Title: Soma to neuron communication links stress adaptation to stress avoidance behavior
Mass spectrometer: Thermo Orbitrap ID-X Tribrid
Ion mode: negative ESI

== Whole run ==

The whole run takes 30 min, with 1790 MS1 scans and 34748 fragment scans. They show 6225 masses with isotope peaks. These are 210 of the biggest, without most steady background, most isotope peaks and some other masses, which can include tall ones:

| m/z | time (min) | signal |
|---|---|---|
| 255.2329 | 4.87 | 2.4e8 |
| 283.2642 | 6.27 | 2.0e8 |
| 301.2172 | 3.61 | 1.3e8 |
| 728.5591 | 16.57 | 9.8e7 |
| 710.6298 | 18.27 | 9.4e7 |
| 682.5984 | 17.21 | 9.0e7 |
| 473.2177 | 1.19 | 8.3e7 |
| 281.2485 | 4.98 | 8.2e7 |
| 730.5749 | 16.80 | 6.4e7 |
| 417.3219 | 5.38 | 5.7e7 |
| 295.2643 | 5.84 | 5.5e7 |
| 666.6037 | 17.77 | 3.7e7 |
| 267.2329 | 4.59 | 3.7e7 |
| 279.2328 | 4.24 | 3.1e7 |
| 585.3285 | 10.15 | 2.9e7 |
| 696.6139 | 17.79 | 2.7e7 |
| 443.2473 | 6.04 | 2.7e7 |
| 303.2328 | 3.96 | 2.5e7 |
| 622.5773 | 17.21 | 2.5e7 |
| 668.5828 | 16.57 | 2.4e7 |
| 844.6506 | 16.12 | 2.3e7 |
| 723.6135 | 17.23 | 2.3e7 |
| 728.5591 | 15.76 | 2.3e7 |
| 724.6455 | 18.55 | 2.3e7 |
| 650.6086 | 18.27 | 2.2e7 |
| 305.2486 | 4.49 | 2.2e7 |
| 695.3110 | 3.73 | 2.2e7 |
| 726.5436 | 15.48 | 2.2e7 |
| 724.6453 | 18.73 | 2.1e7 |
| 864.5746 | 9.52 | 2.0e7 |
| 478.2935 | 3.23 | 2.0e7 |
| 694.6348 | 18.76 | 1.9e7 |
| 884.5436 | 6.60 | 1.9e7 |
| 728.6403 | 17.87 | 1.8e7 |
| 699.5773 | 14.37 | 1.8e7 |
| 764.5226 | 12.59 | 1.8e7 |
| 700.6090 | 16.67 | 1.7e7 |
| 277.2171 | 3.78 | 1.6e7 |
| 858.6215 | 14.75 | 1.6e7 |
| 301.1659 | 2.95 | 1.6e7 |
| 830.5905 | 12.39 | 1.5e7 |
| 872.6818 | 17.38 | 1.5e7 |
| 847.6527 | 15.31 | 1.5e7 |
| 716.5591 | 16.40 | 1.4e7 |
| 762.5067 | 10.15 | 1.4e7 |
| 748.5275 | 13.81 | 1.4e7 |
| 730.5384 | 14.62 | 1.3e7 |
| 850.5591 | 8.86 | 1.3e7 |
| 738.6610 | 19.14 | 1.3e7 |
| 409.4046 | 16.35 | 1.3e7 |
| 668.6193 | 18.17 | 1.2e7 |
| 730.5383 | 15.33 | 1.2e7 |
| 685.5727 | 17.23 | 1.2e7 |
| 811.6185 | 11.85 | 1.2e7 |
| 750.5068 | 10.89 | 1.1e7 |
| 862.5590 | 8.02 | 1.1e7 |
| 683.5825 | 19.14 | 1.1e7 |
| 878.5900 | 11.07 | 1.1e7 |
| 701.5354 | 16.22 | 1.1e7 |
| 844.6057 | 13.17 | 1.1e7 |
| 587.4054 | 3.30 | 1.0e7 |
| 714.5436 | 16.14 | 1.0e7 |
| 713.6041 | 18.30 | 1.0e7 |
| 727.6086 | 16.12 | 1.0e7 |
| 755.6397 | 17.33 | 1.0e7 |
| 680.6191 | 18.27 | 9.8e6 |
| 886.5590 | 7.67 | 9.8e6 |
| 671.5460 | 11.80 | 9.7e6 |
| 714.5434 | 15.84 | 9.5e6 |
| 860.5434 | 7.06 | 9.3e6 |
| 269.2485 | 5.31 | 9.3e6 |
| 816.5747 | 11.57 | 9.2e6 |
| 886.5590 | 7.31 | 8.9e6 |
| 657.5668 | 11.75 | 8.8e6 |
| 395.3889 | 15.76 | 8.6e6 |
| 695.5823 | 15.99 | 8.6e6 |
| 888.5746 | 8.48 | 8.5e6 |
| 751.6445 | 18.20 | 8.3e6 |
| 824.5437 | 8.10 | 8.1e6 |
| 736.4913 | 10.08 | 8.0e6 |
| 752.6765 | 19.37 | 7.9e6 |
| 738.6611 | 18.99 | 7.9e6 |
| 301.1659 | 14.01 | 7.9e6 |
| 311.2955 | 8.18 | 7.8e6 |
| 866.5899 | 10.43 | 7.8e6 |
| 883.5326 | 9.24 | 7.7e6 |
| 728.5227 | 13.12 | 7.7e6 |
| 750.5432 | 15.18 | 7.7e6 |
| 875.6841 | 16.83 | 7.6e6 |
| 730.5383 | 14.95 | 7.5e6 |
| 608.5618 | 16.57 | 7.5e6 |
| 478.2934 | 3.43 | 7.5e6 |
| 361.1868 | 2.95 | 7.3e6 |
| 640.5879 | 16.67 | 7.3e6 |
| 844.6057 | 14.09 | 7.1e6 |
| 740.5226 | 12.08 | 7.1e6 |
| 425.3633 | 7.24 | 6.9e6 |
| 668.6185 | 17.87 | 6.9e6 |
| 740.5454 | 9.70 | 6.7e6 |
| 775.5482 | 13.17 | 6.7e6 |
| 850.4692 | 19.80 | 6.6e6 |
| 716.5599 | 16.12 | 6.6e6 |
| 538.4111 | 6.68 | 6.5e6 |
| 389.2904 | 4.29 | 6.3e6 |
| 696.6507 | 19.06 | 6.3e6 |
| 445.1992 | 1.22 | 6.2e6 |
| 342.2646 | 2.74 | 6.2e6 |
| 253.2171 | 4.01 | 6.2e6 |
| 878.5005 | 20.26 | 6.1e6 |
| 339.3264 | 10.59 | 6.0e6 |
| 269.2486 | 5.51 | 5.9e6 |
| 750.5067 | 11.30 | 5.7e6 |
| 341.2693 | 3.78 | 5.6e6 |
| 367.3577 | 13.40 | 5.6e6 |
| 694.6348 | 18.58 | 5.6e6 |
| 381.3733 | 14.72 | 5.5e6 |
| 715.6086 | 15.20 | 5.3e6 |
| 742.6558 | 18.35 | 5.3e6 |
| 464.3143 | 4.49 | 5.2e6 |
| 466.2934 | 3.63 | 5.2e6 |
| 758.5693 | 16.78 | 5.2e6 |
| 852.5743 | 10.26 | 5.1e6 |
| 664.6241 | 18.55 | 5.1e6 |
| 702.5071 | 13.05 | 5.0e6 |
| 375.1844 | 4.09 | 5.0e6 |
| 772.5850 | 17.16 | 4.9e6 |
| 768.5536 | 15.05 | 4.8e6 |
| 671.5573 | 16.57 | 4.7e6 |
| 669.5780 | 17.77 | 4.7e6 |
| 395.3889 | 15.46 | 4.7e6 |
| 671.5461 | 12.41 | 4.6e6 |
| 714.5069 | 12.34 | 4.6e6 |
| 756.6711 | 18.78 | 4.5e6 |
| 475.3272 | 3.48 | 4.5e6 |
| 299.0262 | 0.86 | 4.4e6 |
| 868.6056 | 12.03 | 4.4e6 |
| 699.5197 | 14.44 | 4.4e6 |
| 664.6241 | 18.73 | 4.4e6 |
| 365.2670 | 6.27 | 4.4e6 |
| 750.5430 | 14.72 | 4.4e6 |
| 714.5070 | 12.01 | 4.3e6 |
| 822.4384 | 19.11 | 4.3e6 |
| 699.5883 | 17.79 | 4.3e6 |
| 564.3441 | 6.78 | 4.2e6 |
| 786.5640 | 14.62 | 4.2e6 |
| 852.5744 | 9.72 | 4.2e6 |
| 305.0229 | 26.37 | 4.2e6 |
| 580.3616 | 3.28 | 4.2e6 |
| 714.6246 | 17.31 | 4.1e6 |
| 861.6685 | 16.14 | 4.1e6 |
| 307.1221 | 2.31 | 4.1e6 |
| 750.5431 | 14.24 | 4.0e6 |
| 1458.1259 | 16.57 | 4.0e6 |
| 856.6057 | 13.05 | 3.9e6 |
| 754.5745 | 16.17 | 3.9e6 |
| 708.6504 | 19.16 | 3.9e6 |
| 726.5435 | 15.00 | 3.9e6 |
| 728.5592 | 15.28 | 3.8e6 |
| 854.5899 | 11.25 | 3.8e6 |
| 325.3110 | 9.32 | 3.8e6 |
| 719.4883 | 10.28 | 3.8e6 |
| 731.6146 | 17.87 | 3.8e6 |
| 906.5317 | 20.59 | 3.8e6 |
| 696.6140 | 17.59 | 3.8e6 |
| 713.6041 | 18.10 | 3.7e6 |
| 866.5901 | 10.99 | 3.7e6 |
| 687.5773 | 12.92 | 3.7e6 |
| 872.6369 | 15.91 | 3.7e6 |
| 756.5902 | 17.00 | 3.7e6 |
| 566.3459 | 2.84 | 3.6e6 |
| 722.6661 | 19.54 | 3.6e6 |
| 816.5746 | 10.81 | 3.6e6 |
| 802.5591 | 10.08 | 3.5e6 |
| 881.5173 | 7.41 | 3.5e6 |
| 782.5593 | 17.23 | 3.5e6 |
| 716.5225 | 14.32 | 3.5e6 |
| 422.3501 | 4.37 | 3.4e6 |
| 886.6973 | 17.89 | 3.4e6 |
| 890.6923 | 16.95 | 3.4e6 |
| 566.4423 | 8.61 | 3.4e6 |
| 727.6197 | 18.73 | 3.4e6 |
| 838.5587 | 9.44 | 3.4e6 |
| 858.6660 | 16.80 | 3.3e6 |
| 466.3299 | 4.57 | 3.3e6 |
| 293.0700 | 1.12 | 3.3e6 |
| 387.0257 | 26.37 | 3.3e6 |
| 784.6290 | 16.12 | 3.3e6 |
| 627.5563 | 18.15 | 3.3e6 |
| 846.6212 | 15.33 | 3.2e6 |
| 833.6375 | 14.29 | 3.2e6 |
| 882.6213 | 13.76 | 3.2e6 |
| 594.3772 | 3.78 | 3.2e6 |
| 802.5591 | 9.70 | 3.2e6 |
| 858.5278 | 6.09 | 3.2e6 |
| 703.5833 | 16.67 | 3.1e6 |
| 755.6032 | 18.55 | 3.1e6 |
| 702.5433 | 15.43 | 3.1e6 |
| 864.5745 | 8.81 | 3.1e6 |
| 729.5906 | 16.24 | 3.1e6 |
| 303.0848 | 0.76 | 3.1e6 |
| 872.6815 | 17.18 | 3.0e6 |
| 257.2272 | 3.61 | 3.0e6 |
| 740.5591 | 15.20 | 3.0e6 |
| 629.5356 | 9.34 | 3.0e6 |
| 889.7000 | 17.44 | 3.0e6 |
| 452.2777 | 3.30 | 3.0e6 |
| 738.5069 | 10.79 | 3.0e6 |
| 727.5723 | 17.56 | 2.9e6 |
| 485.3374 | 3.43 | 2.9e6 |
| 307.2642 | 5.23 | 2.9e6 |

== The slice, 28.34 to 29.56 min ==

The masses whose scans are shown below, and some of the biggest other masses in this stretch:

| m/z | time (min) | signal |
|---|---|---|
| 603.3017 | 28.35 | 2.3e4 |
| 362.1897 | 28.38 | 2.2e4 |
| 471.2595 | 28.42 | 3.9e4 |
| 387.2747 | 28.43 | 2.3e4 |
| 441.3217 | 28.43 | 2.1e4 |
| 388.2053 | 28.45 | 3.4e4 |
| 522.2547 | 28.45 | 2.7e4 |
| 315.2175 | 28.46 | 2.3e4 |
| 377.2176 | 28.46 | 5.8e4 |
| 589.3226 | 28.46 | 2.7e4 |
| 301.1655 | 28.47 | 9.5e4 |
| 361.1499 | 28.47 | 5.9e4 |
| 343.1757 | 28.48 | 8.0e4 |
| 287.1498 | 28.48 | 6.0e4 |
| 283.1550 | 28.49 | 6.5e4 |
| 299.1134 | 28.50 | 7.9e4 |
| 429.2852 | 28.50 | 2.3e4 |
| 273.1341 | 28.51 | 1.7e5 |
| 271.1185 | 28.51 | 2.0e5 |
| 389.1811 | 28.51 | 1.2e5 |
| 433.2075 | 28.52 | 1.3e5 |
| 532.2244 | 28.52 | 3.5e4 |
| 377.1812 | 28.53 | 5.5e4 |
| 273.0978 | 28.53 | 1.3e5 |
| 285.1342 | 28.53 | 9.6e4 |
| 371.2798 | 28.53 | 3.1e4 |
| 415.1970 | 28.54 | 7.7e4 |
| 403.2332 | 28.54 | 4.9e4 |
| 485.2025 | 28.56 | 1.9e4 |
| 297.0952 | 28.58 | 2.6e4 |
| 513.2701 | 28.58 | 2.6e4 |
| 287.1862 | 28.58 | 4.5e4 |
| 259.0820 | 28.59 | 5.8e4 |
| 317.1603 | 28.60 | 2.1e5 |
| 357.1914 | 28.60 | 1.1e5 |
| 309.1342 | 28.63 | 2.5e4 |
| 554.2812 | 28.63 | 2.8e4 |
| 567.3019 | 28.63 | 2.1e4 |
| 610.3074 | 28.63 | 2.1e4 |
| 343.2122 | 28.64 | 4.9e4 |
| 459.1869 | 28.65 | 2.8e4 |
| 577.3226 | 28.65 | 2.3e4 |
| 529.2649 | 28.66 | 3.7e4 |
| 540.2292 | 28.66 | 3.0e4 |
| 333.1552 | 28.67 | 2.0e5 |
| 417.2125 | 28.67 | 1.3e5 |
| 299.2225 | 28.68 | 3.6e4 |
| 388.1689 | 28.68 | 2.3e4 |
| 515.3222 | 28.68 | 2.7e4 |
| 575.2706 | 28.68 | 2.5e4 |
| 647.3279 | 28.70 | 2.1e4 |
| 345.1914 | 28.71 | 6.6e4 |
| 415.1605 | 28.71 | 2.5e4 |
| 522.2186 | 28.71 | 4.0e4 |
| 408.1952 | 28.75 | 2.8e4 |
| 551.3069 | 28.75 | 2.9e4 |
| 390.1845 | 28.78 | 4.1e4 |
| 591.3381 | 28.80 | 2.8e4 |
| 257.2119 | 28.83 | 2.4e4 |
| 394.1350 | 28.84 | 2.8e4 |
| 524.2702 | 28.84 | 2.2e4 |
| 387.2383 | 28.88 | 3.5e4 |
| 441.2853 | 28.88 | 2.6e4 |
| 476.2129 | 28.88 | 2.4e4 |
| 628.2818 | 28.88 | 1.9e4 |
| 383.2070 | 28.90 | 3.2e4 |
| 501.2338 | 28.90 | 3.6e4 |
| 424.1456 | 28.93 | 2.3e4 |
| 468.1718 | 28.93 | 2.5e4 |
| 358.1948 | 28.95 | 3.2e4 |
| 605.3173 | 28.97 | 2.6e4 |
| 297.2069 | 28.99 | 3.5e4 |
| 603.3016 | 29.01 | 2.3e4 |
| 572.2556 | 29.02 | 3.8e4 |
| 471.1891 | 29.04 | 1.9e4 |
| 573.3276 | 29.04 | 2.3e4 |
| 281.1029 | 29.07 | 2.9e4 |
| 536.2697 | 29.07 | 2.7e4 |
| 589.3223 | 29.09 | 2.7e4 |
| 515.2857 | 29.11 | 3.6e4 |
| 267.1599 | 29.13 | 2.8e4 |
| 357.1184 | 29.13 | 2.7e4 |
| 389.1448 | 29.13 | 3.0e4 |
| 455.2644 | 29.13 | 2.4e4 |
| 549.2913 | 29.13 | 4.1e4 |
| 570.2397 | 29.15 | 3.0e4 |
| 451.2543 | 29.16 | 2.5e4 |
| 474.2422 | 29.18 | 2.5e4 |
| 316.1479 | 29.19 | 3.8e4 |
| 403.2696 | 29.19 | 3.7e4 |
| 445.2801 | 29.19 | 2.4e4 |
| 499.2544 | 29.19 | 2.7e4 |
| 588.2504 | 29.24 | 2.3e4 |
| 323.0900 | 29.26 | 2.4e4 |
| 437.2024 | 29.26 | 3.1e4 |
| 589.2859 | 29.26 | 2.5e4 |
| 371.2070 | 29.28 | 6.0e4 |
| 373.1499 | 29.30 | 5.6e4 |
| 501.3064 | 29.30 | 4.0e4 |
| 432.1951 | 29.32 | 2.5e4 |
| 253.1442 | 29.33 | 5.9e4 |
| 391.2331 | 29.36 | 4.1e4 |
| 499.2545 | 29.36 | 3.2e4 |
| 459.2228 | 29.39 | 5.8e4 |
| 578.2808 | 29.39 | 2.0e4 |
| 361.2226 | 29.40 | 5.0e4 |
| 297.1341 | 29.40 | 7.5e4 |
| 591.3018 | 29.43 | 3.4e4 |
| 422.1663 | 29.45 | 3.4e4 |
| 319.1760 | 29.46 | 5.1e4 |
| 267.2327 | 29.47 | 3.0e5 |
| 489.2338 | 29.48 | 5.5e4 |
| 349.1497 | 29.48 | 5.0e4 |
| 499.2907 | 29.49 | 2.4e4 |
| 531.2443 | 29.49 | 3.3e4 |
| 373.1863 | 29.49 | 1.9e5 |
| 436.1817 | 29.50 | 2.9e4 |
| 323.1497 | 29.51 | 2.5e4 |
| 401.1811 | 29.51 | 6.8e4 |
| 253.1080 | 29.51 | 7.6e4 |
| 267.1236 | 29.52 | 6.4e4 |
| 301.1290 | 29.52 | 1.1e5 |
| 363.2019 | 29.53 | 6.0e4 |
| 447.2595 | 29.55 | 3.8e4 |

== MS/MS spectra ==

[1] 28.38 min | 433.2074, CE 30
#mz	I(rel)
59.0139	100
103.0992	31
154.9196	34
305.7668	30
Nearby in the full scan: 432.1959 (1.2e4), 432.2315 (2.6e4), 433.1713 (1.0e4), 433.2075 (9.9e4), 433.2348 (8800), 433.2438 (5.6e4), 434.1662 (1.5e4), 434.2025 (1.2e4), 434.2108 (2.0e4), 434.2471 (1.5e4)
Tentative composition C20H33O10-.
Annotated peaks: 59.0139 = C2H3O2-

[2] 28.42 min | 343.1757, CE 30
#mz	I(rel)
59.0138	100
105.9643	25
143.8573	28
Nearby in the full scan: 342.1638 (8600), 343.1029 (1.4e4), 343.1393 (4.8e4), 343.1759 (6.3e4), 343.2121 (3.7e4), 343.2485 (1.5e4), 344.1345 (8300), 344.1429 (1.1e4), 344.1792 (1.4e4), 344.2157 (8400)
Ion formula C17H27O7-; adduct and structure open.
Annotated peaks: 59.0138 = C2H3O2-

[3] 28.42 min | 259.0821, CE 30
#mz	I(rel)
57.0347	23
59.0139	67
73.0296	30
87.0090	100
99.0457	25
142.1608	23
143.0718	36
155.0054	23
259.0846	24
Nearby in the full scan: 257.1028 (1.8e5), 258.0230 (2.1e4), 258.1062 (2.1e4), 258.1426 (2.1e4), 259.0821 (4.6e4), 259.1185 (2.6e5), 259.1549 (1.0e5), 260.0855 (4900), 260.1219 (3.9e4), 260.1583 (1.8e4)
Ion formula C11H15O7-; adduct and structure open.
Annotated peaks: 57.0347 = C3H5O-; 59.0139 = C2H3O2-; 73.0296 = C3H5O2-; 87.0090 = C3H3O3-; 99.0457 = C5H7O2-; 143.0718 = C7H11O3-; 259.0846 = precursor

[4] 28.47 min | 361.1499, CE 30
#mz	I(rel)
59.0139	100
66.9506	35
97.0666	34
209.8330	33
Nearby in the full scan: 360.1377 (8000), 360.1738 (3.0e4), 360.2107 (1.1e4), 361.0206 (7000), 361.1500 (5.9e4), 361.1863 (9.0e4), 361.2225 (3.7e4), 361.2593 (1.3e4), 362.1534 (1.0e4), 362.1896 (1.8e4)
Ion formula C16H25O9-; adduct and structure open.
Annotated peaks: 59.0139 = C2H3O2-; 97.0666 = C6H9O-

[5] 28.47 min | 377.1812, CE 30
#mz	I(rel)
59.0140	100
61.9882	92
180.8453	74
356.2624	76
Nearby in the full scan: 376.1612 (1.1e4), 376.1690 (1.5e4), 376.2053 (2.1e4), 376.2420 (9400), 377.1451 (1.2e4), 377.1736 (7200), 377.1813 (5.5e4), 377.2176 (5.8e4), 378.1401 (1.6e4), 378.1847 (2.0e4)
Tentative composition C17H29O9-. This scan alone may not settle the call. Much of the strong signal is not assigned to this ion. The spectrum may be mixed.

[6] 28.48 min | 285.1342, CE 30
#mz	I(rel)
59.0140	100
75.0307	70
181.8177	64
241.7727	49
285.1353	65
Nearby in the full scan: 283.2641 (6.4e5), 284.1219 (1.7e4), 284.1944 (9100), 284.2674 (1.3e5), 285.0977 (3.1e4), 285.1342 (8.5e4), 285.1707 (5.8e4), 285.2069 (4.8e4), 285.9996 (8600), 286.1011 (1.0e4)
Ion formula C14H21O6-; adduct and structure open. This scan alone may not settle the call. The spectrum may be mixed.

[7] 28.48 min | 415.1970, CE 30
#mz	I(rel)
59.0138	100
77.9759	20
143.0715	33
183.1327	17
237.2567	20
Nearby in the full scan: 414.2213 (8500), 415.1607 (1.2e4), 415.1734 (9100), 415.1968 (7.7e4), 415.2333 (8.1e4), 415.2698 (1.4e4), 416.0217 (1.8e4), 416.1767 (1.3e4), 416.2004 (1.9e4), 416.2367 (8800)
Ion formula C20H31O9-; adduct and structure open. This scan alone may not settle the call. The spectrum may be mixed.
Annotated peaks: 59.0138 = C2H3O2-; 143.0715 = C7H11O3-

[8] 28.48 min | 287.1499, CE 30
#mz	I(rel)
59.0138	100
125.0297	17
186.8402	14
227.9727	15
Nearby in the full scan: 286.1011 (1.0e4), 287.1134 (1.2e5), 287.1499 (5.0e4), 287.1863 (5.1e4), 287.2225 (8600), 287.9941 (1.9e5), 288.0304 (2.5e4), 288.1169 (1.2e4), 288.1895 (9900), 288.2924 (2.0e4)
Ion formula C14H23O6-; adduct and structure open. This scan alone may not settle the call. The spectrum may be mixed.
Annotated peaks: 59.0138 = C2H3O2-

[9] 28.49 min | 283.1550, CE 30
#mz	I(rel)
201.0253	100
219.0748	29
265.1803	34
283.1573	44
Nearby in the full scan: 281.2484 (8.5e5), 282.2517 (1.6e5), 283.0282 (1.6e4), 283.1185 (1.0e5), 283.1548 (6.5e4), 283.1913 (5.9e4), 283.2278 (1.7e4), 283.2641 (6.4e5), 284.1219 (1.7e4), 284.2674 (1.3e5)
Ion formula C15H23O5-; adduct and structure open. This scan alone may not settle the call. The spectrum may be mixed.

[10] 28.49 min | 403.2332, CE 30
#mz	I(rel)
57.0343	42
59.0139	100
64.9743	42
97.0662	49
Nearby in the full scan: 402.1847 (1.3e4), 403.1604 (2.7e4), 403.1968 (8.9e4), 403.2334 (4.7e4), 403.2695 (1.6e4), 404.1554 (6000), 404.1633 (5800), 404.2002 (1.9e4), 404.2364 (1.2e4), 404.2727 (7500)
Ion formula C20H35O8-; adduct and structure open.
Annotated peaks: 57.0343 = C3H5O-; 59.0139 = C2H3O2-; 97.0662 = C6H9O-

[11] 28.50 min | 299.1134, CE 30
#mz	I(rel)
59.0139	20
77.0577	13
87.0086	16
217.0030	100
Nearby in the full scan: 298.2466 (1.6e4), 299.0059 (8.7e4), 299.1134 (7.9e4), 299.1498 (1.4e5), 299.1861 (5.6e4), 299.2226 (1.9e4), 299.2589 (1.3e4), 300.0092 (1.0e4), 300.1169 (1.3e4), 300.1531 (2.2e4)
Tentative composition C14H19O7-. Another ion of the same compound would help confirm this. Much of the strong signal is not assigned to this ion. The spectrum may be mixed.

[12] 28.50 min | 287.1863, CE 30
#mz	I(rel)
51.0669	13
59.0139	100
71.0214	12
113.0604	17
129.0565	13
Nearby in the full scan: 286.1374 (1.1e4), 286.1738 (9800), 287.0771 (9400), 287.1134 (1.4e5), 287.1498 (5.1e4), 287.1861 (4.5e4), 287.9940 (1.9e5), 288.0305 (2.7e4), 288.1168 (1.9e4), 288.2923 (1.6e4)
Tentative composition C15H27O5-. The spectrum may be mixed.
Annotated peaks: 59.0139 = C2H3O2-; 113.0604 = C6H9O2-; 129.0565 = C6H9O3-

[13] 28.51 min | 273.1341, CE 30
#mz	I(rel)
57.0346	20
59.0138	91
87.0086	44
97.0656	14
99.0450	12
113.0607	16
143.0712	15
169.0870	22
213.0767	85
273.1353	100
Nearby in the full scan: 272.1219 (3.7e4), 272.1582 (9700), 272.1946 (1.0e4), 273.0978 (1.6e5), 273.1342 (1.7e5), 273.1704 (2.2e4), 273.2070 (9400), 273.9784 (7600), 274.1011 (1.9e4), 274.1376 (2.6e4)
Ion formula C13H21O6-; adduct and structure open.
Annotated peaks: 57.0346 = C3H5O-; 59.0138 = C2H3O2-; 87.0086 = C3H3O3-; 97.0656 = C6H9O-; 99.0450 = C5H7O2-; 113.0607 = C6H9O2-; 143.0712 = C7H11O3-; 169.0870 = C9H13O3-; 213.0767 = C10H13O5- (loss of C3H8O); 273.1353 = precursor

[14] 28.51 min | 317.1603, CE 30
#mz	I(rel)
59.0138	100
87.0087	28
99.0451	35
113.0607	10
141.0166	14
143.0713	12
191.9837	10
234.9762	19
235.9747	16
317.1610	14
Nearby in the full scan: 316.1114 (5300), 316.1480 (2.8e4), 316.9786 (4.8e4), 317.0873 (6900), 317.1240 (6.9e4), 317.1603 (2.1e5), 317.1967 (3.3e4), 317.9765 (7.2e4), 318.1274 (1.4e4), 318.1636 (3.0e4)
Tentative composition C15H25O7-.
Annotated peaks: 59.0138 = C2H3O2-; 87.0087 = C3H3O3-; 99.0451 = C5H7O2-; 113.0607 = C6H9O2-; 143.0713 = C7H11O3-; 317.1610 = precursor

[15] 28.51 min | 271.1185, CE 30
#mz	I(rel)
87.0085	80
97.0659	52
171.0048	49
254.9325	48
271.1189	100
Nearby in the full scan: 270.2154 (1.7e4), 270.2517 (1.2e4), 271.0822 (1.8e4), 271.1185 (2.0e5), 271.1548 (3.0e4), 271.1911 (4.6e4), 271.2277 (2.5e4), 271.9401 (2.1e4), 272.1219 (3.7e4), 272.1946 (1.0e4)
Tentative composition C13H19O6-. This scan alone may not settle the call.
Annotated peaks: 87.0085 = C3H3O3-; 97.0659 = C6H9O-; 271.1189 = precursor

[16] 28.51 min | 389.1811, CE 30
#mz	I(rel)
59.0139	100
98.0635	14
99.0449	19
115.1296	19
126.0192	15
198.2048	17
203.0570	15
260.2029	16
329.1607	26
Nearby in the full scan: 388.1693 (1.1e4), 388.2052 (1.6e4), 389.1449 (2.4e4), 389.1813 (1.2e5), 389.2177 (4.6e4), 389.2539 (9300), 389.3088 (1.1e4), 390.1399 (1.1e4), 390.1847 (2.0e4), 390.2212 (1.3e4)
Tentative composition C18H29O9-.
Annotated peaks: 59.0139 = C2H3O2-; 99.0449 = C5H7O2-; 203.0570 = C8H11O6-; 329.1607 = C16H25O7- (loss of C2H4O2)

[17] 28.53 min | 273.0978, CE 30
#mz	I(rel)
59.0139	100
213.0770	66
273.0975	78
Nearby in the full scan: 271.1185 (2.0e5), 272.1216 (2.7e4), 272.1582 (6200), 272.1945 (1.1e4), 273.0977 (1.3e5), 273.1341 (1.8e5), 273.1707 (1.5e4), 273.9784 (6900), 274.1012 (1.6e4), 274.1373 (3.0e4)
Ion formula C12H17O7-; adduct and structure open.
Annotated peaks: 59.0139 = C2H3O2-; 213.0770 = C10H13O5- (loss of C2H4O2); 273.0975 = precursor

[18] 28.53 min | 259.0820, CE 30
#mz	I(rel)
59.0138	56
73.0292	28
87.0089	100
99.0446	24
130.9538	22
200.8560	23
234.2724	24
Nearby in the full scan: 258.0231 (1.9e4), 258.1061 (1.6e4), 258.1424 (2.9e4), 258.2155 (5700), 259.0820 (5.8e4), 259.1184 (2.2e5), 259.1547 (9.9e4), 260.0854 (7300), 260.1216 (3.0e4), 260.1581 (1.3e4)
Ion formula C11H15O7-; adduct and structure open.
Annotated peaks: 59.0138 = C2H3O2-; 73.0292 = C3H5O2-; 87.0089 = C3H3O3-; 99.0446 = C5H7O2-

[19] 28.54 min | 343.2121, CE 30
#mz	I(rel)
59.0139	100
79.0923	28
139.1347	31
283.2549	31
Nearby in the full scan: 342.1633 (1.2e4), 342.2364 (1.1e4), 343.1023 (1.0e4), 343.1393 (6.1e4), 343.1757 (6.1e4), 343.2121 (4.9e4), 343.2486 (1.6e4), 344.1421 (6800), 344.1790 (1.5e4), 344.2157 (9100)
Ion formula C18H31O6-; adduct and structure open.
Annotated peaks: 59.0139 = C2H3O2-

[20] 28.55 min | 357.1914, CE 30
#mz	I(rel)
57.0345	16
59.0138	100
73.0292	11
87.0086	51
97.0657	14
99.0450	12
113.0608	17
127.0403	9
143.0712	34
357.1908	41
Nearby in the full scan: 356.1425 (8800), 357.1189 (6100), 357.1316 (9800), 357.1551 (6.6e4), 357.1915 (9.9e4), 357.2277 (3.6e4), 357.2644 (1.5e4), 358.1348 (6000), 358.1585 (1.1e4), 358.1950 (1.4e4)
Ion formula C18H29O7-; adduct and structure open.
Annotated peaks: 57.0345 = C3H5O-; 59.0138 = C2H3O2-; 73.0292 = C3H5O2-; 87.0086 = C3H3O3-; 97.0657 = C6H9O-; 99.0450 = C5H7O2-; 113.0608 = C6H9O2-; 127.0403 = C6H7O3-; 143.0712 = C7H11O3-; 357.1908 = precursor

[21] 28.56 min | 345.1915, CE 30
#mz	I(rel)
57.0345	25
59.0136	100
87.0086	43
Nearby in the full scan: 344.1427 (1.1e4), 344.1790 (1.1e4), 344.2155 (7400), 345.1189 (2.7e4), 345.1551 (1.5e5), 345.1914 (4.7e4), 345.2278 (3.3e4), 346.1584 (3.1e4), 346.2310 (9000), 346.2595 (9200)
Ion formula C17H29O7-; adduct and structure open.
Annotated peaks: 57.0345 = C3H5O-; 59.0136 = C2H3O2-; 87.0086 = C3H3O3-

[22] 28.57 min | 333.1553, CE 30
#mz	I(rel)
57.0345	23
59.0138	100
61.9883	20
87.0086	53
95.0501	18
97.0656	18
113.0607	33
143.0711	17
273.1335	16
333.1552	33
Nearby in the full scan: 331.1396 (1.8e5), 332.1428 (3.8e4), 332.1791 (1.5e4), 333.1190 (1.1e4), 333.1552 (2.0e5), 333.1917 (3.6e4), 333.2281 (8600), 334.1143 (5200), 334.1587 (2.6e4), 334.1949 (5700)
Ion formula C15H25O8-; adduct and structure open.
Annotated peaks: 57.0345 = C3H5O-; 59.0138 = C2H3O2-; 87.0086 = C3H3O3-; 95.0501 = C6H7O-; 97.0656 = C6H9O-; 113.0607 = C6H9O2-; 143.0711 = C7H11O3-; 273.1335 = C13H21O6- (loss of C2H4O2); 333.1552 = precursor

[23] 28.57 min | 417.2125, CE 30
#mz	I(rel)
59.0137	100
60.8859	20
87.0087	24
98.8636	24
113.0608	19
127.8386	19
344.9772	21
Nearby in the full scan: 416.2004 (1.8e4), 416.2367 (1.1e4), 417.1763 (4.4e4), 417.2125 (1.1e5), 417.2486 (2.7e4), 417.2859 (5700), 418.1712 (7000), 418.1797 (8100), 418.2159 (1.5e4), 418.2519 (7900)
Ion formula C20H33O9-; adduct and structure open.
Annotated peaks: 59.0137 = C2H3O2-; 87.0087 = C3H3O3-; 113.0608 = C6H9O2-

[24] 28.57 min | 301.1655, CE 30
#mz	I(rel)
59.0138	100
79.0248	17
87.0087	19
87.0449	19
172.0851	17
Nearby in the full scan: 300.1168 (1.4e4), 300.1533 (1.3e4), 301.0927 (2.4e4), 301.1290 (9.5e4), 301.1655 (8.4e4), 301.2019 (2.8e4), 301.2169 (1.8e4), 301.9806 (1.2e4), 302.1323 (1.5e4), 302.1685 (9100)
Ion formula C15H25O6-; adduct and structure open.
Annotated peaks: 59.0138 = C2H3O2-; 87.0087 = C3H3O3-; 87.0449 = C4H7O2-

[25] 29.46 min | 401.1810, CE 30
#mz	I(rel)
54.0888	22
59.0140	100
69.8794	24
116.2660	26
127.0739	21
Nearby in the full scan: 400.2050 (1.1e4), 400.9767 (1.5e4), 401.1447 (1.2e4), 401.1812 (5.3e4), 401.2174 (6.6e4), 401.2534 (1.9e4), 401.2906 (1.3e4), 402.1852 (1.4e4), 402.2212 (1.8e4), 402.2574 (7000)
Tentative composition C19H29O9-. The spectrum may be mixed.
Annotated peaks: 59.0140 = C2H3O2-

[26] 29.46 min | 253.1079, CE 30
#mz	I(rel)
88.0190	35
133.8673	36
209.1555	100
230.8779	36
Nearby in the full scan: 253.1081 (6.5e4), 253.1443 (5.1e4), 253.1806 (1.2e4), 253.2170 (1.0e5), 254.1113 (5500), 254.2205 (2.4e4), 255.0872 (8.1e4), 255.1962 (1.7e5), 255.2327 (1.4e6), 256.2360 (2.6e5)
Tentative composition C13H17O5-. Another ion of the same compound would help confirm this. The spectrum may be mixed.

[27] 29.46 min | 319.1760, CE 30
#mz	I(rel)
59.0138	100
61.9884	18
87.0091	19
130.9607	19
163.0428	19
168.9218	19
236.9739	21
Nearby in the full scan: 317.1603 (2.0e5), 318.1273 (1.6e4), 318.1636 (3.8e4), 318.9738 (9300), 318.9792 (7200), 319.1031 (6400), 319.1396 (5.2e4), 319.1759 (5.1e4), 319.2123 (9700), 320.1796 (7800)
Tentative composition C15H27O7-. This scan alone may not settle the call. The spectrum may be mixed.
Annotated peaks: 59.0138 = C2H3O2-; 87.0091 = C3H3O3-

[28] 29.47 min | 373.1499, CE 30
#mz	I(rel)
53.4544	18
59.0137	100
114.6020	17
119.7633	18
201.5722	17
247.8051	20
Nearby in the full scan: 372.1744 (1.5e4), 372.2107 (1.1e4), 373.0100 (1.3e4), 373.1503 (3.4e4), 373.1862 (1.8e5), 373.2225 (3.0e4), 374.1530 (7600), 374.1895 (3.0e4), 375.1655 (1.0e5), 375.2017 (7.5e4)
Ion formula C17H25O9-; adduct and structure open. This scan alone may not settle the call. The spectrum may be mixed.
Annotated peaks: 59.0137 = C2H3O2-

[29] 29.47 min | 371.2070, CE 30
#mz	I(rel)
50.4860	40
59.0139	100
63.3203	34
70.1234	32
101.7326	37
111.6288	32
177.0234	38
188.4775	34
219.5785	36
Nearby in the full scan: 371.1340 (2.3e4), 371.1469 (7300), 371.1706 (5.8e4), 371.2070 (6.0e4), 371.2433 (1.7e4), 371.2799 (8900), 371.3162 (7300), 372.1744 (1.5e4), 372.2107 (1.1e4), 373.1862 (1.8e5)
Ion formula C19H31O7-; adduct and structure open. This scan alone may not settle the call. Much of the strong signal is not assigned to this ion. The spectrum may be mixed.

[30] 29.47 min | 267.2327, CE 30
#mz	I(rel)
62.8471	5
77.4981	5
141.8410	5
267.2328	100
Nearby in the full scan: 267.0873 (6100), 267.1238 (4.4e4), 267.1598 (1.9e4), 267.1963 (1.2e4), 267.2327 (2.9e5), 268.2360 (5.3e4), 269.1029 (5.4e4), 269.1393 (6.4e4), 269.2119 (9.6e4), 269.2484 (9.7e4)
Ion formula C17H31O2-; adduct and structure open. This scan alone may not settle the call.

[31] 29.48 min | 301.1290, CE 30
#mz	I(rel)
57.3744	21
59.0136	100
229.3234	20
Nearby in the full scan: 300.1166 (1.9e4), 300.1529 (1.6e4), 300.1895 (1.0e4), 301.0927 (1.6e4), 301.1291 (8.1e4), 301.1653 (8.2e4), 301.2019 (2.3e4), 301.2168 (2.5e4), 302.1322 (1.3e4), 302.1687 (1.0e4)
Tentative composition C14H21O7-. This scan alone may not settle the call. The spectrum may be mixed.
Annotated peaks: 59.0136 = C2H3O2-

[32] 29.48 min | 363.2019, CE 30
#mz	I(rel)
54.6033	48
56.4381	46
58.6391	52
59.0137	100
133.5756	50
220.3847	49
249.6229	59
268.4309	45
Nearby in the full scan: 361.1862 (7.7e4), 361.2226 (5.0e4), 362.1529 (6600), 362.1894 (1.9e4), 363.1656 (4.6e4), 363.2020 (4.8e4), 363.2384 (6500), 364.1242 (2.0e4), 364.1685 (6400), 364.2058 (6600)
Ion formula C17H31O8-; adduct and structure open. This scan alone may not settle the call. Much of the strong signal is not assigned to this ion. The spectrum may be mixed.

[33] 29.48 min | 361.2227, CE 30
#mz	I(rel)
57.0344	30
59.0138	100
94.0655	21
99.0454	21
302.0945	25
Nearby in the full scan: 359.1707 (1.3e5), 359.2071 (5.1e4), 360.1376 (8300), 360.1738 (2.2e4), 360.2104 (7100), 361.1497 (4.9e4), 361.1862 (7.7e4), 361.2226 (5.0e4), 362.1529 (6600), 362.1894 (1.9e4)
Tentative composition C18H33O7-. The spectrum may be mixed.
Annotated peaks: 57.0344 = C3H5O-; 59.0138 = C2H3O2-; 99.0454 = C5H7O2-

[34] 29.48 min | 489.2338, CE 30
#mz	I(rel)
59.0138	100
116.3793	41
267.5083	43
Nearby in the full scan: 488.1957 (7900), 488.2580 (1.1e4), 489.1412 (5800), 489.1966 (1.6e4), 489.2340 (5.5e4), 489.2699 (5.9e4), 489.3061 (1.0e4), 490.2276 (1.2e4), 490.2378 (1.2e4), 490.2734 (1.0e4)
Tentative composition C23H37O11-. This scan alone may not settle the call. The spectrum may be mixed.
Annotated peaks: 59.0138 = C2H3O2-

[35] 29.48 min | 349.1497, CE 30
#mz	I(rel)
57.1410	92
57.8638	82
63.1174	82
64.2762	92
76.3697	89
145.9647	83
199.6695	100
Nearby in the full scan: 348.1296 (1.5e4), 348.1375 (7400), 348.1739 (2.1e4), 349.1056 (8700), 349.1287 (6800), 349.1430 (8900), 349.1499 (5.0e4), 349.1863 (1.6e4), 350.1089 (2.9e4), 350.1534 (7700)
Tentative composition C15H25O9-. This scan alone may not settle the call. Much of the strong signal is not assigned to this ion.

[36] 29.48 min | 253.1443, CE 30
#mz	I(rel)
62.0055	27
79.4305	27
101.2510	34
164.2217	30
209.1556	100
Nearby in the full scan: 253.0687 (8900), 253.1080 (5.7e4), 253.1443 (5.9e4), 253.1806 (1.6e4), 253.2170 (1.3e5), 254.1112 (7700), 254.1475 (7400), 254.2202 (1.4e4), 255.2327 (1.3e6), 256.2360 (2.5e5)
Ion formula C14H21O4-; adduct and structure open. This scan alone may not settle the call. The spectrum may be mixed.

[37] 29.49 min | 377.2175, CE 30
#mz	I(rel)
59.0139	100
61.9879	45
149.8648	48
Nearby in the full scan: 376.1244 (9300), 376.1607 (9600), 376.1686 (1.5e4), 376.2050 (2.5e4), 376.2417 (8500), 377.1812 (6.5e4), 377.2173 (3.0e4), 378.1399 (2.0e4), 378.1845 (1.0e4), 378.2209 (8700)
Tentative composition C18H33O8-. The spectrum may be mixed.
Annotated peaks: 59.0139 = C2H3O2-

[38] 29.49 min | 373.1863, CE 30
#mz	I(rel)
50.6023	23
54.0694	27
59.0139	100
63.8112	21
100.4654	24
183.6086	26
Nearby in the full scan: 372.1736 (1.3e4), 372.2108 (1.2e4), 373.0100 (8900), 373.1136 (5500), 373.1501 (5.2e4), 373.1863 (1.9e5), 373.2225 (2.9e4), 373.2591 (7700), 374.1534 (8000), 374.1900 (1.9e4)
Ion formula C18H29O8-; adduct and structure open. This scan alone may not settle the call. Much of the strong signal is not assigned to this ion.

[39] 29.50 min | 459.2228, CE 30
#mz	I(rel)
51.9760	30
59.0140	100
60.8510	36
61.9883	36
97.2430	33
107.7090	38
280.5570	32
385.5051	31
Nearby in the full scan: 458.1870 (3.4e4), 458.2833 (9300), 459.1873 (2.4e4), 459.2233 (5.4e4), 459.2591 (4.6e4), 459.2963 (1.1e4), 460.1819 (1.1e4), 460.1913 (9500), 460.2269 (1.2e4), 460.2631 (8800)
Tentative composition C22H35O10-. Much of the strong signal is not assigned to this ion. The spectrum may be mixed.

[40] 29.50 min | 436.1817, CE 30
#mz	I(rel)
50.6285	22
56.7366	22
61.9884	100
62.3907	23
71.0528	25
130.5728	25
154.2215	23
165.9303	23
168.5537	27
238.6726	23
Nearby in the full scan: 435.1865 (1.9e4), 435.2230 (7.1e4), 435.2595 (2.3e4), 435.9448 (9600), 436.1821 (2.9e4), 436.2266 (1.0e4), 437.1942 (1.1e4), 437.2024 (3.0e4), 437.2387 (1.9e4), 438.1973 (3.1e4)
Tentative composition C18H30NO11-. Another ion of the same compound would help confirm this. Much of the strong signal is not assigned to this ion.

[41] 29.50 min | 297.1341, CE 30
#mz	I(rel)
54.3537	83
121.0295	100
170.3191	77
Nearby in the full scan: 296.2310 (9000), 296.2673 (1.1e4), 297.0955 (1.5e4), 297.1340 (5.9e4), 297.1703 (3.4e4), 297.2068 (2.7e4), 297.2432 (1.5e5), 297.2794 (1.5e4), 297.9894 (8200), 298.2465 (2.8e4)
Tentative composition C15H21O6-. This scan alone may not settle the call. The spectrum may be mixed.

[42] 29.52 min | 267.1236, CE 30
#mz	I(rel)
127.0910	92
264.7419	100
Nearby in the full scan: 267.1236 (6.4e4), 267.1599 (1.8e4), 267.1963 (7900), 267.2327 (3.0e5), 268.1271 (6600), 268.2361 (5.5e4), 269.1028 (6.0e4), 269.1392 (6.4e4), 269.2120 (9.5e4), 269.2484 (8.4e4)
Tentative composition C14H19O5-. Another ion of the same compound would help confirm this. The spectrum may be mixed.

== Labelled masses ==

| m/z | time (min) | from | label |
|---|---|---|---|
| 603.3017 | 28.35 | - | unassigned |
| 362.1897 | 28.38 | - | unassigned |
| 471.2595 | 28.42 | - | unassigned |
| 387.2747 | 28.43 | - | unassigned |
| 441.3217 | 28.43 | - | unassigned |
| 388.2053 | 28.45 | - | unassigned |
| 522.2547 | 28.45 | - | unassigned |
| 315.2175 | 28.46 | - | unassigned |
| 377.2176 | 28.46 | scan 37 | tentatively C18H33O8- (the spectrum may be mixed) |
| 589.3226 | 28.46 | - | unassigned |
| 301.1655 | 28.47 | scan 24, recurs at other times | C15H25O6- (perhaps background, or a peak's tail) |
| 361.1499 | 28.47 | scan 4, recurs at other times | C16H25O9- (perhaps background, or a peak's tail) |
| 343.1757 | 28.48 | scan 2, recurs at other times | C17H27O7- (perhaps background, or a peak's tail) |
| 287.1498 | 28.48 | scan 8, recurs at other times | probably C14H23O6- (the spectrum may be mixed) (perhaps background, or a peak's tail) |
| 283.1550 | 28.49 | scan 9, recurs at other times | probably C15H23O5- (the spectrum may be mixed) (perhaps background, or a peak's tail) |
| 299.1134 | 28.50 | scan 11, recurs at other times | tentatively C14H19O7- (the spectrum may be mixed) (perhaps background, or a peak's tail) |
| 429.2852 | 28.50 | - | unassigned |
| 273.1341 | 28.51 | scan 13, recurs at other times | C13H21O6- (perhaps background, or a peak's tail) |
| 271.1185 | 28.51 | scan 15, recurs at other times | tentatively C13H19O6- (perhaps background, or a peak's tail) |
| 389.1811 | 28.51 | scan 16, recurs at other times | tentatively C18H29O9- (perhaps background, or a peak's tail) |
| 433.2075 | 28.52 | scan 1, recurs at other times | tentatively C20H33O10- (perhaps background, or a peak's tail) |
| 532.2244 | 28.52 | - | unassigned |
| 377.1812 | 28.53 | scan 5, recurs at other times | tentatively C17H29O9- (the spectrum may be mixed) (perhaps background, or a peak's tail) |
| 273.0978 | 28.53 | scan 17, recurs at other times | C12H17O7- (perhaps background, or a peak's tail) |
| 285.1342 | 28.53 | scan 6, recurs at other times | probably C14H21O6- (the spectrum may be mixed) (perhaps background, or a peak's tail) |
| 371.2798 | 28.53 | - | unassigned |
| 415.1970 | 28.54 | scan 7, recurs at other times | probably C20H31O9- (the spectrum may be mixed) (perhaps background, or a peak's tail) |
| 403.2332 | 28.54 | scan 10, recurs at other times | C20H35O8- (perhaps background, or a peak's tail) |
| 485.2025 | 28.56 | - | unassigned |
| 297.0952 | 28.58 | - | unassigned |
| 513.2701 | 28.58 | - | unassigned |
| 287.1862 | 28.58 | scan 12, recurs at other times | tentatively C15H27O5- (the spectrum may be mixed) (perhaps background, or a peak's tail) |
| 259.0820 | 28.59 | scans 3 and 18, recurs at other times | C11H15O7- (perhaps background, or a peak's tail) |
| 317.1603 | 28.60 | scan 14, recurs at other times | tentatively C15H25O7- (perhaps background, or a peak's tail) |
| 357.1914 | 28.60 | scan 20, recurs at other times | C18H29O7- (perhaps background, or a peak's tail) |
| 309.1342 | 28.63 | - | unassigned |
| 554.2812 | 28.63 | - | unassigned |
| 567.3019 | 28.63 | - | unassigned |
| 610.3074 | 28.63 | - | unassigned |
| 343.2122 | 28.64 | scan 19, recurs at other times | C18H31O6- (perhaps background, or a peak's tail) |
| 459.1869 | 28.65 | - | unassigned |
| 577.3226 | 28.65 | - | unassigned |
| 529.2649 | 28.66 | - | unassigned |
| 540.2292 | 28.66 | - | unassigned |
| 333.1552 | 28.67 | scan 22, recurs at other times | C15H25O8- (perhaps background, or a peak's tail) |
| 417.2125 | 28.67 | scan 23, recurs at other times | C20H33O9- (perhaps background, or a peak's tail) |
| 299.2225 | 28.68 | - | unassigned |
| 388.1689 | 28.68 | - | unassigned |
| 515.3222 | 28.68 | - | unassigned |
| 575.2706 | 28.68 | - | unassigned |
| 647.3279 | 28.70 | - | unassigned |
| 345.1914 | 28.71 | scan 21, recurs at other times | C17H29O7- (perhaps background, or a peak's tail) |
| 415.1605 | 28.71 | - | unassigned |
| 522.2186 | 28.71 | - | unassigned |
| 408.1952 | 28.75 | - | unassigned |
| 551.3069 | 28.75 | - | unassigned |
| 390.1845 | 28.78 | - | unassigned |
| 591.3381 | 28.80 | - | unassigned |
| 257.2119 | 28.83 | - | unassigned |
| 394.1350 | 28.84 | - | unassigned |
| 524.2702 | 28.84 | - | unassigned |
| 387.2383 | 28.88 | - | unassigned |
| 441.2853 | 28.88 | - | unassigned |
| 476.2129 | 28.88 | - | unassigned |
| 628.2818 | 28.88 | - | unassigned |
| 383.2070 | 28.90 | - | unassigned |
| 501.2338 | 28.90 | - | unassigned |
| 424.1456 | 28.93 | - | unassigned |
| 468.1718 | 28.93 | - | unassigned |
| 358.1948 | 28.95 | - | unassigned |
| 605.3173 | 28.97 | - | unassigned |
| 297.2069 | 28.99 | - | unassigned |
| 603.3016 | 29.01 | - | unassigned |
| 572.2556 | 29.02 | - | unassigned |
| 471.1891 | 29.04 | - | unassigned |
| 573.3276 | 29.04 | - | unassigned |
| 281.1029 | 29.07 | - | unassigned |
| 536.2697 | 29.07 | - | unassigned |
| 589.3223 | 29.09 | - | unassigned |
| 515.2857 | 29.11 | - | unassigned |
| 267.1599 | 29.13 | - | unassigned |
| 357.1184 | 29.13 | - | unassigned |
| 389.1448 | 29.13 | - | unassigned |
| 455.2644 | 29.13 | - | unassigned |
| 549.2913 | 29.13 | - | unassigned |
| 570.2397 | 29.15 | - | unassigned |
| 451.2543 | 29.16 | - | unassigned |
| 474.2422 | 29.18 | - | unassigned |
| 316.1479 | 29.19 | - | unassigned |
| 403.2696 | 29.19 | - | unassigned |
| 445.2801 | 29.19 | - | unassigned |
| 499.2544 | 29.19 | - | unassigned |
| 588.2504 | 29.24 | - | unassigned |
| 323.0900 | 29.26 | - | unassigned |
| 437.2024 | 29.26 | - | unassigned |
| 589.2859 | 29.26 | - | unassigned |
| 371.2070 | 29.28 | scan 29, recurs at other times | probably C19H31O7- (the spectrum may be mixed) (perhaps background, or a peak's tail) |
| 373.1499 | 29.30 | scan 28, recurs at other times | probably C17H25O9- (the spectrum may be mixed) (perhaps background, or a peak's tail) |
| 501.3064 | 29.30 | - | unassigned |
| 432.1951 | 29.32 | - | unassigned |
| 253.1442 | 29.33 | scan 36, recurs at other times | probably C14H21O4- (the spectrum may be mixed) (perhaps background, or a peak's tail) |
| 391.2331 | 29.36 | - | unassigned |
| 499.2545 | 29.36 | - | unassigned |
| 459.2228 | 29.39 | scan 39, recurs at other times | tentatively C22H35O10- (the spectrum may be mixed) (perhaps background, or a peak's tail) |
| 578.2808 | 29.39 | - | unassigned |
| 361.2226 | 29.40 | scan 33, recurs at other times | tentatively C18H33O7- (the spectrum may be mixed) (perhaps background, or a peak's tail) |
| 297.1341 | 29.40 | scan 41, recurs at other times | tentatively C15H21O6- (the spectrum may be mixed) (perhaps background, or a peak's tail) |
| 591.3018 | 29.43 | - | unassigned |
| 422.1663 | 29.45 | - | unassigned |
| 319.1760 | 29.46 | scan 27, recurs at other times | tentatively C15H27O7- (the spectrum may be mixed) (perhaps background, or a peak's tail) |
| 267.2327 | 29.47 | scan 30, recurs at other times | probably C17H31O2- (perhaps background, or a peak's tail) |
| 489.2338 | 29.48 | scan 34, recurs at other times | tentatively C23H37O11- (the spectrum may be mixed) (perhaps background, or a peak's tail) |
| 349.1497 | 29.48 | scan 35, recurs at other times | tentatively C15H25O9- (the spectrum may be mixed) (perhaps background, or a peak's tail) |
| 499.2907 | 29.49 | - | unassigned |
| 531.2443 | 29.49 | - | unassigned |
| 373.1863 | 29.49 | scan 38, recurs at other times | probably C18H29O8- (the spectrum may be mixed) (perhaps background, or a peak's tail) |
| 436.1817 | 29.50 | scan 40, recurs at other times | tentatively C18H30NO11- (the spectrum may be mixed) (perhaps background, or a peak's tail) |
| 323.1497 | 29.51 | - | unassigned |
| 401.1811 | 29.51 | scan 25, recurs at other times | tentatively C19H29O9- (the spectrum may be mixed) (perhaps background, or a peak's tail) |
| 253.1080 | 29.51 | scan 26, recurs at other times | tentatively C13H17O5- (the spectrum may be mixed) (perhaps background, or a peak's tail) |
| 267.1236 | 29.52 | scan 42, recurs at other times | tentatively C14H19O5- (the spectrum may be mixed) (perhaps background, or a peak's tail) |
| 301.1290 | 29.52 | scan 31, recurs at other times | tentatively C14H21O7- (the spectrum may be mixed) (perhaps background, or a peak's tail) |
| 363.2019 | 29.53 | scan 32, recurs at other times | probably C17H31O8- (the spectrum may be mixed) (perhaps background, or a peak's tail) |
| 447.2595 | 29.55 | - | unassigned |